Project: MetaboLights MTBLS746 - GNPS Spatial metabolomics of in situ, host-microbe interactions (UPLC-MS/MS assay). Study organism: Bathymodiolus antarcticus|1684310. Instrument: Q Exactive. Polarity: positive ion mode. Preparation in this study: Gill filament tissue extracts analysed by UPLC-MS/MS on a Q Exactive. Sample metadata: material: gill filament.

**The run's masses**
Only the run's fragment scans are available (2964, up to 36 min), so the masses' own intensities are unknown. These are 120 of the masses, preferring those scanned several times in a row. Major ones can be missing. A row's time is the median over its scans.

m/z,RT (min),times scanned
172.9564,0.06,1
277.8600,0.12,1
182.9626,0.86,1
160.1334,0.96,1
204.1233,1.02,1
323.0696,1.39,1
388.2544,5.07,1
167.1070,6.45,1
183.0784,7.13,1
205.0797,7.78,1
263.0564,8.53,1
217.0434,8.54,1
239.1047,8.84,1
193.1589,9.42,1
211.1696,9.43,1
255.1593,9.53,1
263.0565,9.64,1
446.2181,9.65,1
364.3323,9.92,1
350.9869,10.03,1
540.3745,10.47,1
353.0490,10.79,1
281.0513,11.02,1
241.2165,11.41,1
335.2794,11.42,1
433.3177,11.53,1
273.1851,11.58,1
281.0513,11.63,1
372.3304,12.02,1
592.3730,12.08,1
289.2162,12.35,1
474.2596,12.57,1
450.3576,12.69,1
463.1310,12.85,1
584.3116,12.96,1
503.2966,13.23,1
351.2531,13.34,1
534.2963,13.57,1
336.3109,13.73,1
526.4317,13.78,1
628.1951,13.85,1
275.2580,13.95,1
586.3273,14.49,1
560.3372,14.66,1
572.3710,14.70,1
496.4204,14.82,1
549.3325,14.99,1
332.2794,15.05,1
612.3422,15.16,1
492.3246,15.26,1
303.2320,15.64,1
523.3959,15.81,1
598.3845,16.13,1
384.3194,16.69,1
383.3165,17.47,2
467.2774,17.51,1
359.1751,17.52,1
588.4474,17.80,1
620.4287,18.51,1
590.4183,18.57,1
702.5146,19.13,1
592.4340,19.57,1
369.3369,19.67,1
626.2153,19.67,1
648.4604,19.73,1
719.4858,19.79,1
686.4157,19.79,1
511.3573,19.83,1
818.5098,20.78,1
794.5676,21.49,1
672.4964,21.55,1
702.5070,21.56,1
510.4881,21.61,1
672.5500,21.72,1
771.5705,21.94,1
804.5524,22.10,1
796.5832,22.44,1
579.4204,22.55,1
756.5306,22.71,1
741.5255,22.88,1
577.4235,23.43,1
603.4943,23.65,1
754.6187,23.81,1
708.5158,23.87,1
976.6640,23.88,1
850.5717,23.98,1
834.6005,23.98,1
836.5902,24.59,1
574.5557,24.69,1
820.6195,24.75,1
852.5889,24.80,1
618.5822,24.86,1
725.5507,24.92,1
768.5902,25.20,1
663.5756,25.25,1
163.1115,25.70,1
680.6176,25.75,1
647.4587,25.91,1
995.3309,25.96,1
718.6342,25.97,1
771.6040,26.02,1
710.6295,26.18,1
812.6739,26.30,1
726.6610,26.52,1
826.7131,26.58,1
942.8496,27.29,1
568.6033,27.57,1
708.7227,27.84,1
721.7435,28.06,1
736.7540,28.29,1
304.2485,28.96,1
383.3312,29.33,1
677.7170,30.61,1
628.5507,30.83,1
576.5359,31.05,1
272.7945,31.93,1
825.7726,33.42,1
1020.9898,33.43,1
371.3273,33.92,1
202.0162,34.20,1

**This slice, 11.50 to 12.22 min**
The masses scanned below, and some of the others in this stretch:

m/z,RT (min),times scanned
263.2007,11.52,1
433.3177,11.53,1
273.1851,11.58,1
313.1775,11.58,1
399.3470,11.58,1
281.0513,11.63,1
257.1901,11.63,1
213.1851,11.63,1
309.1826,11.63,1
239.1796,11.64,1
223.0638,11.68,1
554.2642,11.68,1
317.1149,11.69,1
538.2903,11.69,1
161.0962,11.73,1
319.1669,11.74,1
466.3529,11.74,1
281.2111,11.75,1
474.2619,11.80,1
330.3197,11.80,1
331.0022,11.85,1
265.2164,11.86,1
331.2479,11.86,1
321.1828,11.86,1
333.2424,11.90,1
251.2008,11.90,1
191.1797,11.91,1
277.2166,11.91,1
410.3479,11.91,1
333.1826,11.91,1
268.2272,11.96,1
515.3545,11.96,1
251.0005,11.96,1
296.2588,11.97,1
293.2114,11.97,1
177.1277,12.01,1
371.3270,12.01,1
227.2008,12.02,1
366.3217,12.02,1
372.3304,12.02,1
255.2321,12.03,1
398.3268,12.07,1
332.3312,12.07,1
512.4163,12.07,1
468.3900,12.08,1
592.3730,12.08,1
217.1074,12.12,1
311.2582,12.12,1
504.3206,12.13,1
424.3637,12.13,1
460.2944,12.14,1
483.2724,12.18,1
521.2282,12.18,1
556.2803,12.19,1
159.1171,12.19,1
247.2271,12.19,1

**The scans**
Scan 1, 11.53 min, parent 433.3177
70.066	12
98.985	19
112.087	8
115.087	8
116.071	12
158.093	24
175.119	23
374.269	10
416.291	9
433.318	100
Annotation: Likely formula C24H40N4O3 ([M+H]+, ion C24H41N4O3+). Estimated probability 0.93.

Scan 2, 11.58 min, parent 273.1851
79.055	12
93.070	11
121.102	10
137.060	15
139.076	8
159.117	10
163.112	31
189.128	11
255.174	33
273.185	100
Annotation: Fragments: 255.174 C18H23O+, 163.112 C11H15O+. The ion is C18H25O2+. Estimated probability 0.98.

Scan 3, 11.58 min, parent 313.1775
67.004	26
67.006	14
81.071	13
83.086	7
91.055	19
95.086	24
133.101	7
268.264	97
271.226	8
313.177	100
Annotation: The ion is C18H26NaO3+. Another ion of the same compound would help confirm this.

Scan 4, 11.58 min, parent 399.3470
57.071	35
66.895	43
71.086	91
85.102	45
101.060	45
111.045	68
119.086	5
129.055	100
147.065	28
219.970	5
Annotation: Likely formula C24H46O4 ([M+H]+, ion C24H47O4+). Estimated probability 0.98.
Possible structures for C24H46O4 [M+H]+ (probability):
- bis(7-methyloctyl) hexanedioate, CC(C)CCCCCCOC(=O)CCCCC(=O)OCCCCCCC(C)C: 16%
- dinonyl hexanedioate, CCCCCCCCCOC(=O)CCCCC(=O)OCCCCCCCCC: 3%
- none of these: 81%

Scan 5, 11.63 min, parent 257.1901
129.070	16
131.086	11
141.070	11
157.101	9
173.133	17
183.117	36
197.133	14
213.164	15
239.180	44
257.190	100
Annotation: The ion is C18H25O+. Estimated probability 1.00.

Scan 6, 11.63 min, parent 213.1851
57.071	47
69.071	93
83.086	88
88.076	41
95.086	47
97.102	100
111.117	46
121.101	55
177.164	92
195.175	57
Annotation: The ion is C13H25O2+. Estimated probability 1.00.
Possible structures (probability):
- 13-Hydroxytridecanoic acid, O=C(O)CCCCCCCCCCCCO as [M+H-H2O]+: 4%
- delta-Tridecalactone, CCCCCCCCC1CCCC(=O)O1 as [M+H]+: 4%
- 8-hydroxytridecanoic acid, CCCCCC(O)CCCCCCC(=O)O as [M+H-H2O]+: 3%
- none of these: 89%

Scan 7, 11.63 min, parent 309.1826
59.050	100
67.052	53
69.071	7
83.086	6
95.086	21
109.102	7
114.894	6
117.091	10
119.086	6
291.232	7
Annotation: By mass alone: 119.086 C9H11+, 117.091 C6H13O2+, 109.102 C8H13+, 95.086 C7H11+, 69.071 C5H9+.

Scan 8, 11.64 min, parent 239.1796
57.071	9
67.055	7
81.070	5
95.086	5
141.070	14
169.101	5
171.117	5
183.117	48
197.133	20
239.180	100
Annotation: Assigned ions: 197.133 C15H17+, 183.117 C14H15+. The ion is C18H23+. Estimated probability 0.98.

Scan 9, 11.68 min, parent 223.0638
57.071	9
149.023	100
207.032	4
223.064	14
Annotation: Likely calcium adduct ion: CaC10H15O3+. Estimated probability 0.57.

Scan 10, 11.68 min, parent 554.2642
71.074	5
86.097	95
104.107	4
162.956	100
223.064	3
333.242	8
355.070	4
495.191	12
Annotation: Tentatively the lipid LPC 18:4 (C26H46NO7P, [M+K]+). Estimated probability 0.57.

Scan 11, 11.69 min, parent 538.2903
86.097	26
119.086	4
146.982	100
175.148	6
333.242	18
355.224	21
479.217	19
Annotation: Appears at about the same time as scan 10, and the two masses fit one molecule, C26H46NO7P, as [M+K]+ there and [M+Na]+ here. So this ion is probably C26H46NNaO7P+.

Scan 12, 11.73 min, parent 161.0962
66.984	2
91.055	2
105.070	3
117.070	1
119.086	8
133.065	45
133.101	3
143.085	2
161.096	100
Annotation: Peaks explained: 143.085 C11H11+, 133.101 C10H13+, 133.065 C9H9O+, 119.086 C9H11+, 105.070 C8H9+, 91.055 C7H7+. The ion is C11H13O+. Estimated probability 1.00.

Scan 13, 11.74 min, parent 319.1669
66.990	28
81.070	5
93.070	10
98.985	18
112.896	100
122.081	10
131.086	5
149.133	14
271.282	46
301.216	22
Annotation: Best ion formula, uncertain: C17H28KO3+. Another ion of the same compound would help confirm this. Much of the strong signal is not assigned to this ion.

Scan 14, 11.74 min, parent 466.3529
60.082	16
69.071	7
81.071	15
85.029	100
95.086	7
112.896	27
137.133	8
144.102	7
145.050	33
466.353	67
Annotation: Peaks explained: 145.050 C6H9O4+, 85.029 C4H5O2+, 60.082 C3H10N+. [M+H]+ of CAR 20:3;O, C27H47NO5 (rule-based lipid annotation).

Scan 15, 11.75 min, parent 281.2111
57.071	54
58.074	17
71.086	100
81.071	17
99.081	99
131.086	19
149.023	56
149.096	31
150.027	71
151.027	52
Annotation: Tentatively the lipid FA 17:3;O (C17H28O3, [M+H]+). Estimated probability 0.59.

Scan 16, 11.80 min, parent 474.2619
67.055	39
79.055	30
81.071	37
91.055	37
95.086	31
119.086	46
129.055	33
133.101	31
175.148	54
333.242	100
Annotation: Assigned ions: 175.148 C13H19+, 129.055 C6H9O3+, 119.086 C9H11+, 91.055 C7H7+, 81.071 C6H9+, 67.055 C5H7+. [M+H]+ of LPE 18:4, C23H40NO7P (rule-based lipid annotation).

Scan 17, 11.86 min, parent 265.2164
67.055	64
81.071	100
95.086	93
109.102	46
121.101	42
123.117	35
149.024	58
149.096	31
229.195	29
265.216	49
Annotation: The ion is C17H29O2+. Estimated probability 1.00.

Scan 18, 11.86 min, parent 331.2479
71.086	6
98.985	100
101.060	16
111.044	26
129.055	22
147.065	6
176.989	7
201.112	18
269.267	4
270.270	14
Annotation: Best ion formula, uncertain: C18H35O5+. Much of the strong signal is not assigned to this ion.

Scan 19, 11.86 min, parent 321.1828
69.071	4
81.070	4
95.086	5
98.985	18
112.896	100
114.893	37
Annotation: Best ion formula, uncertain: C20H26NaO2+. Another ion of the same compound would help confirm this. Much of the strong signal is not assigned to this ion.

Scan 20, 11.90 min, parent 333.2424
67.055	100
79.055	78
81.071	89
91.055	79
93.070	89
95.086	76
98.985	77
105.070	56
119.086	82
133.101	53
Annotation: Assigned product ions: 119.086 C9H11+, 93.070 C7H9+, 81.071 C6H9+, 67.055 C5H7+. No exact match. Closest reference: *OCC1CO1 with * = one 20:4 acyl chain ([M+H]+ 361.2737), shifted by -28.0313 (-C2H4). Likely C21H32O3, observed as [M+H]+. Most simply C2H4 fewer (chain two carbons shorter), position undetermined. The scaffold is a hypothesis.

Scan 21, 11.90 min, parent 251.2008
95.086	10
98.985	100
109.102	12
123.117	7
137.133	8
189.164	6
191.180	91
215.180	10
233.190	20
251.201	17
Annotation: Assigned product ions: 233.190 C16H25O+, 191.180 C14H23+, 109.102 C8H13+. The ion is C16H27O2+. Estimated probability 1.00. Likely class: Naphthofurans.

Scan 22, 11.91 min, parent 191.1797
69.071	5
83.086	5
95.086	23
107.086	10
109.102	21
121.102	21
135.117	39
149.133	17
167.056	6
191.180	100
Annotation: Assigned product ions: 135.117 C10H15+, 121.102 C9H13+, 95.086 C7H11+. The ion is C14H23+. Estimated probability 1.00.

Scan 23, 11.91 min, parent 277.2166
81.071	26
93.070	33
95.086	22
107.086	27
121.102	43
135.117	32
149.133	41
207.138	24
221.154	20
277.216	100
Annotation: The ion is C18H29O2+. Estimated probability 1.00.

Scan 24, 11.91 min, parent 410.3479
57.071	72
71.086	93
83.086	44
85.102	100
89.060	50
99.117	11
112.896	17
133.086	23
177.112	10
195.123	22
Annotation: Likely formula C21H44O6 ([M+NH4]+, ion C21H48NO6+). Estimated probability 0.98. Likely class: Organooxygen compounds.
Possible structures for C21H44O6 [M+NH4]+ (probability):
- CCCCCCCCCCOCC(C)OCCOCCOCCOCCO (in silico): 9%
- CCCCCCCCCCOCCCOCCOCCOCCOCCO (in silico): 5%
- none of these: 86%

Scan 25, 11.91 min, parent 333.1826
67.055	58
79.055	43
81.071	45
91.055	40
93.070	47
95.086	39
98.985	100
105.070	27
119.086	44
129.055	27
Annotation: By mass alone: 119.086 C9H11+, 93.070 C7H9+, 91.055 C7H7+, 81.071 C6H9+, 79.055 C6H7+. Possible markers: 91.055 (benzyl or tropylium).

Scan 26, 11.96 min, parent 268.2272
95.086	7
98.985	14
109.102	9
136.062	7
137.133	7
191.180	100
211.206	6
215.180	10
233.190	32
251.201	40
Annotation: The ion is C16H30NO2+. Estimated probability 1.00.

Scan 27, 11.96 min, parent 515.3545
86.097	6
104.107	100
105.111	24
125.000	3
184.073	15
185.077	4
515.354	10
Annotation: By mass alone: 104.107 C5H14NO+, 86.097 C5H12N+. Possible markers: 104.107 (choline).

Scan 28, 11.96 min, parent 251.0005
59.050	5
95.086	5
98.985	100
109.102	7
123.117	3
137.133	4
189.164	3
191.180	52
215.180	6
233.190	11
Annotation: No confident match or formula.

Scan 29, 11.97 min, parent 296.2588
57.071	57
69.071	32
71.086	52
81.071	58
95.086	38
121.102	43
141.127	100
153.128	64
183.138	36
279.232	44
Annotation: Peaks explained: 153.128 C10H17O+, 141.127 C9H17O+, 81.071 C6H9+. The ion is C18H34NO2+. Estimated probability 1.00.

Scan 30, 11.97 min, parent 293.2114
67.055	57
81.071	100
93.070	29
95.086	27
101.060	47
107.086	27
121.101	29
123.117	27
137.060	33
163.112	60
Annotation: The ion is C18H29O3+. Estimated probability 1.00. Likely class: Fatty Acyls.

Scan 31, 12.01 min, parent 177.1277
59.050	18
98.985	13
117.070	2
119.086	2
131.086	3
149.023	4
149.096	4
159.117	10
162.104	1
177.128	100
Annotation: The ion is C12H17O+. Estimated probability 0.98.

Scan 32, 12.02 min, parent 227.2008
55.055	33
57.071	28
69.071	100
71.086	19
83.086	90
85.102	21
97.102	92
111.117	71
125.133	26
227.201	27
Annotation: Likely formula C14H26O2 ([M+H]+, ion C14H27O2+). Estimated probability 0.88.

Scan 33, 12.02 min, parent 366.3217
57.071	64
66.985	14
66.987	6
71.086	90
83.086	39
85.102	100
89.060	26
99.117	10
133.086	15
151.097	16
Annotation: Peaks explained: 85.102 C6H13+, 71.086 C5H11+. Likely formula C19H40O5 ([M+NH4]+, ion C19H44NO5+). Estimated probability 0.98. Likely class: Organooxygen compounds.
Possible structures for C19H40O5 [M+NH4]+ (probability):
- 2-[2-[2-(2-undecoxyethoxy)ethoxy]ethoxy]ethanol, CCCCCCCCCCCOCCOCCOCCOCCO: 11%
- CCCCCCCCCCOCC(C)OCCOCCOCCO (in silico): 6%
- 2-[2-[2-[2-(3-methyldecoxy)ethoxy]ethoxy]ethoxy]ethanol, CCCCCCCC(C)CCOCCOCCOCCOCCO: 5%
- 2-[2-[2-[2-(4-methyldecoxy)ethoxy]ethoxy]ethoxy]ethanol, CCCCCCC(C)CCCOCCOCCOCCOCCO: 4%
- none of these: 74%

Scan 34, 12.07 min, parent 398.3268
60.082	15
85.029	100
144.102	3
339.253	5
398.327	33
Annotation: The ion is C23H44NO4+. Estimated probability 1.00. Likely class: Fatty Acyls.

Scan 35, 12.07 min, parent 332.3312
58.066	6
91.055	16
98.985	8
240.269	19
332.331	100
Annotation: Fragments: 240.269 C16H34N+, 91.055 C7H7+, 58.066 C3H8N+. [M]+ of C23H42N: Benzyl-dimethyl-tetradecylammonium, CCCCCCCCCCCCCC[N+](C)(C)Cc1ccccc1, or an isomer much like it. Estimated probability 0.97. Likely class: Benzene and substituted derivatives.

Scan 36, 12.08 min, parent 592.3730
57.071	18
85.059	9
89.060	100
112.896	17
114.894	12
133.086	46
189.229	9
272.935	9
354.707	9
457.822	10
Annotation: Tentatively CCCCCCCCCCCCOCCOCCOCCOCCOCCOCCOCCOS(=O)(=O)O or a related isomer (C26H54O11S, [M+NH4]+). Estimated probability 0.64.

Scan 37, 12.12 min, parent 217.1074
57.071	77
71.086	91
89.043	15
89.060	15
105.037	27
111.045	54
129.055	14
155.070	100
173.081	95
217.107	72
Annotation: Peaks explained: 173.081 C8H13O4+, 155.070 C8H11O3+, 111.045 C6H7O2+, 89.060 C4H9O2+, 71.086 C5H11+, 57.071 C4H9+. Best ion formula, uncertain: C10H17O5+. Estimated probability 0.56.

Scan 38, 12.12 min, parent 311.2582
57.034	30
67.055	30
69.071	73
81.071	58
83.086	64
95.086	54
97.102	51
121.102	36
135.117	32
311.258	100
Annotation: The ion is C19H35O3+. Estimated probability 1.00. Likely class: Glycerolipids.

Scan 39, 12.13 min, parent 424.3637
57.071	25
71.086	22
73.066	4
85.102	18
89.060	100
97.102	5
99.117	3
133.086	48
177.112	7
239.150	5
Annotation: Fragment formulas: 71.086 C5H11+, 57.071 C4H9+. [M+NH4]+ of C22H46O6: Laureth-5, CCCCCCCCCCCCOCCOCCOCCOCCOCCO, or an isomer much like it. Estimated probability 0.94. Likely class: Organooxygen compounds.
Possible structures for C22H46O6 [M+NH4]+ (probability):
- Laureth-5, CCCCCCCCCCCCOCCOCCOCCOCCOCCO: 34%
- CCCCCC(C)CCCCCOCCOCCOCCOCCOCCO: 7%
- CCCCCCCCC(C)CCOCCOCCOCCOCCOCCO: 6%
- CCCCCCC(C)CCCCOCCOCCOCCOCCOCCO: 3%
- none of these: 50%

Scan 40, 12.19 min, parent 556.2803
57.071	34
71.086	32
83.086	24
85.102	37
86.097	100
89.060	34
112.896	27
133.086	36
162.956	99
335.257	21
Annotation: Ranked ion formulas (unconfirmed): C29H44NNaO6P+, score 0.09. By mass alone: 133.086 C6H13O3+, 89.060 C4H9O2+, 86.097 C5H12N+, 85.102 C6H13+, 71.086 C5H11+. Possible markers: 133.086 (polyethylene glycol unit), 89.060 (polyethylene glycol unit), 86.097 (leucine or isoleucine immonium).

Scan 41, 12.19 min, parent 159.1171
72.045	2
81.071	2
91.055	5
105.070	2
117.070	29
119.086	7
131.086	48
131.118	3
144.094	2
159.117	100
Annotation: Assigned ions: 131.086 C10H11+, 119.086 C9H11+, 117.070 C9H9+, 105.070 C8H9+, 91.055 C7H7+. The ion is C12H15+. Estimated probability 1.00.

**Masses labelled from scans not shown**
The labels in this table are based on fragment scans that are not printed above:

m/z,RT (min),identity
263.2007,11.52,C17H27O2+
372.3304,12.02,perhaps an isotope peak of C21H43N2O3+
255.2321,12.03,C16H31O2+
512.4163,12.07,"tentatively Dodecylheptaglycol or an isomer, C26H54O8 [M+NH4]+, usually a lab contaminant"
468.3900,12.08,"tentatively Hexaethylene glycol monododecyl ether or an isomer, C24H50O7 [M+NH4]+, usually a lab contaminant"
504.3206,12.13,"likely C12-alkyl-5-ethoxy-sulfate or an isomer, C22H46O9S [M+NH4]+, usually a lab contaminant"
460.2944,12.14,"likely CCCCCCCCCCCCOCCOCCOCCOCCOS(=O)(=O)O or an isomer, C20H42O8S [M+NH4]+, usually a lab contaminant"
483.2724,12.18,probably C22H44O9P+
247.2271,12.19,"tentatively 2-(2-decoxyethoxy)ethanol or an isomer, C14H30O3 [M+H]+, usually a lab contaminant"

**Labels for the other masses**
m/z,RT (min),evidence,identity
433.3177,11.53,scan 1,probably C24H40N4O3 [M+H]+
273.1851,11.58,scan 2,C18H25O2+
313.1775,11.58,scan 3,probably C18H26NaO3+
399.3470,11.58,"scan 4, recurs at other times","probably C24H46O4 [M+H]+ (perhaps background, or a peak's tail)"
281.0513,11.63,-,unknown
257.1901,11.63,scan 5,C18H25O+
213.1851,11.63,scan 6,C13H25O2+
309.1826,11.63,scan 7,unknown
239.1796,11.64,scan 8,C18H23+
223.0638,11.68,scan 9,probably a calcium adduct ion
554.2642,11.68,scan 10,"tentatively LPC 18:4, C26H46NO7P [M+K]+"
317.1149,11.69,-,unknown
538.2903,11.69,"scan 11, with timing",probably [M+Na]+ of the molecule that gives 554.2642 (tentatively LPC 18:4)
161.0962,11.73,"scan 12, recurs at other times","C11H13O+ (perhaps background, or a peak's tail)"
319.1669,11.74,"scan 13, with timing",probably [M+K]+ of the molecule that gives 281.2111 (tentatively FA 17:3;O)
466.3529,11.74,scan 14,"CAR 20:3;O, C27H47NO5 [M+H]+"
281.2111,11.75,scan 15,"tentatively FA 17:3;O, C17H28O3 [M+H]+"
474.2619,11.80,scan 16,"LPE 18:4, C23H40NO7P [M+H]+"
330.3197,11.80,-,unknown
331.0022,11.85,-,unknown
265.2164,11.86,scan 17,C17H29O2+
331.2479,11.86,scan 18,tentatively C18H35O5+ (the spectrum may be mixed)
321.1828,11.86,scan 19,tentatively C20H26NaO2+ (the spectrum may be mixed)
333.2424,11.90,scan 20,probably C21H32O3 [M+H]+
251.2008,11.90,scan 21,C16H27O2+
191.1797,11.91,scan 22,C14H23+
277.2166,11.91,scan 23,C18H29O2+
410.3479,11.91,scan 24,probably C21H44O6 [M+NH4]+
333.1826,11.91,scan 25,unknown
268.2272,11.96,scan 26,C16H30NO2+
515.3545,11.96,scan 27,unknown
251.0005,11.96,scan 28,unknown
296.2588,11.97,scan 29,C18H34NO2+
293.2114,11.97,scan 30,C18H29O3+
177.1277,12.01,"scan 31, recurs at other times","C12H17O+ (perhaps background, or a peak's tail)"
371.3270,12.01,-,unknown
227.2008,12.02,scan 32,probably C14H26O2 [M+H]+
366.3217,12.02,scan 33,probably C19H40O5 [M+NH4]+
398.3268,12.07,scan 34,C23H44NO4+
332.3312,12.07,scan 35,"Benzyl-dimethyl-tetradecylammonium or an isomer, C23H42N [M]+, usually a lab contaminant"
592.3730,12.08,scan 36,"tentatively CCCCCCCCCCCCOCCOCCOCCOCCOCCOCCOCCOS(=O)(=O)O or an isomer, C26H54O11S [M+NH4]+, usually a lab contaminant"
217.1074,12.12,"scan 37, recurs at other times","tentatively C10H17O5+ (perhaps background, or a peak's tail)"
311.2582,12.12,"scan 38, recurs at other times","C19H35O3+ (perhaps background, or a peak's tail)"
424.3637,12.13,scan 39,"Laureth-5 or an isomer, C22H46O6 [M+NH4]+, usually a lab contaminant"
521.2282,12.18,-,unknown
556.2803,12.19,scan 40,unknown
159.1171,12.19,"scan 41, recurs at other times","C12H15+ (perhaps background, or a peak's tail)"

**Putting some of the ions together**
- At 11.68 min, 2 masses probably come from one molecule, tentatively LPC 18:4 (C26H46NO7P): 554.2642 [M+K]+ and 538.2903 [M+Na]+.
- At 11.75 min, 2 masses probably come from one molecule, tentatively FA 17:3;O (C17H28O3): 281.2111 [M+H]+ and 319.1669 [M+K]+.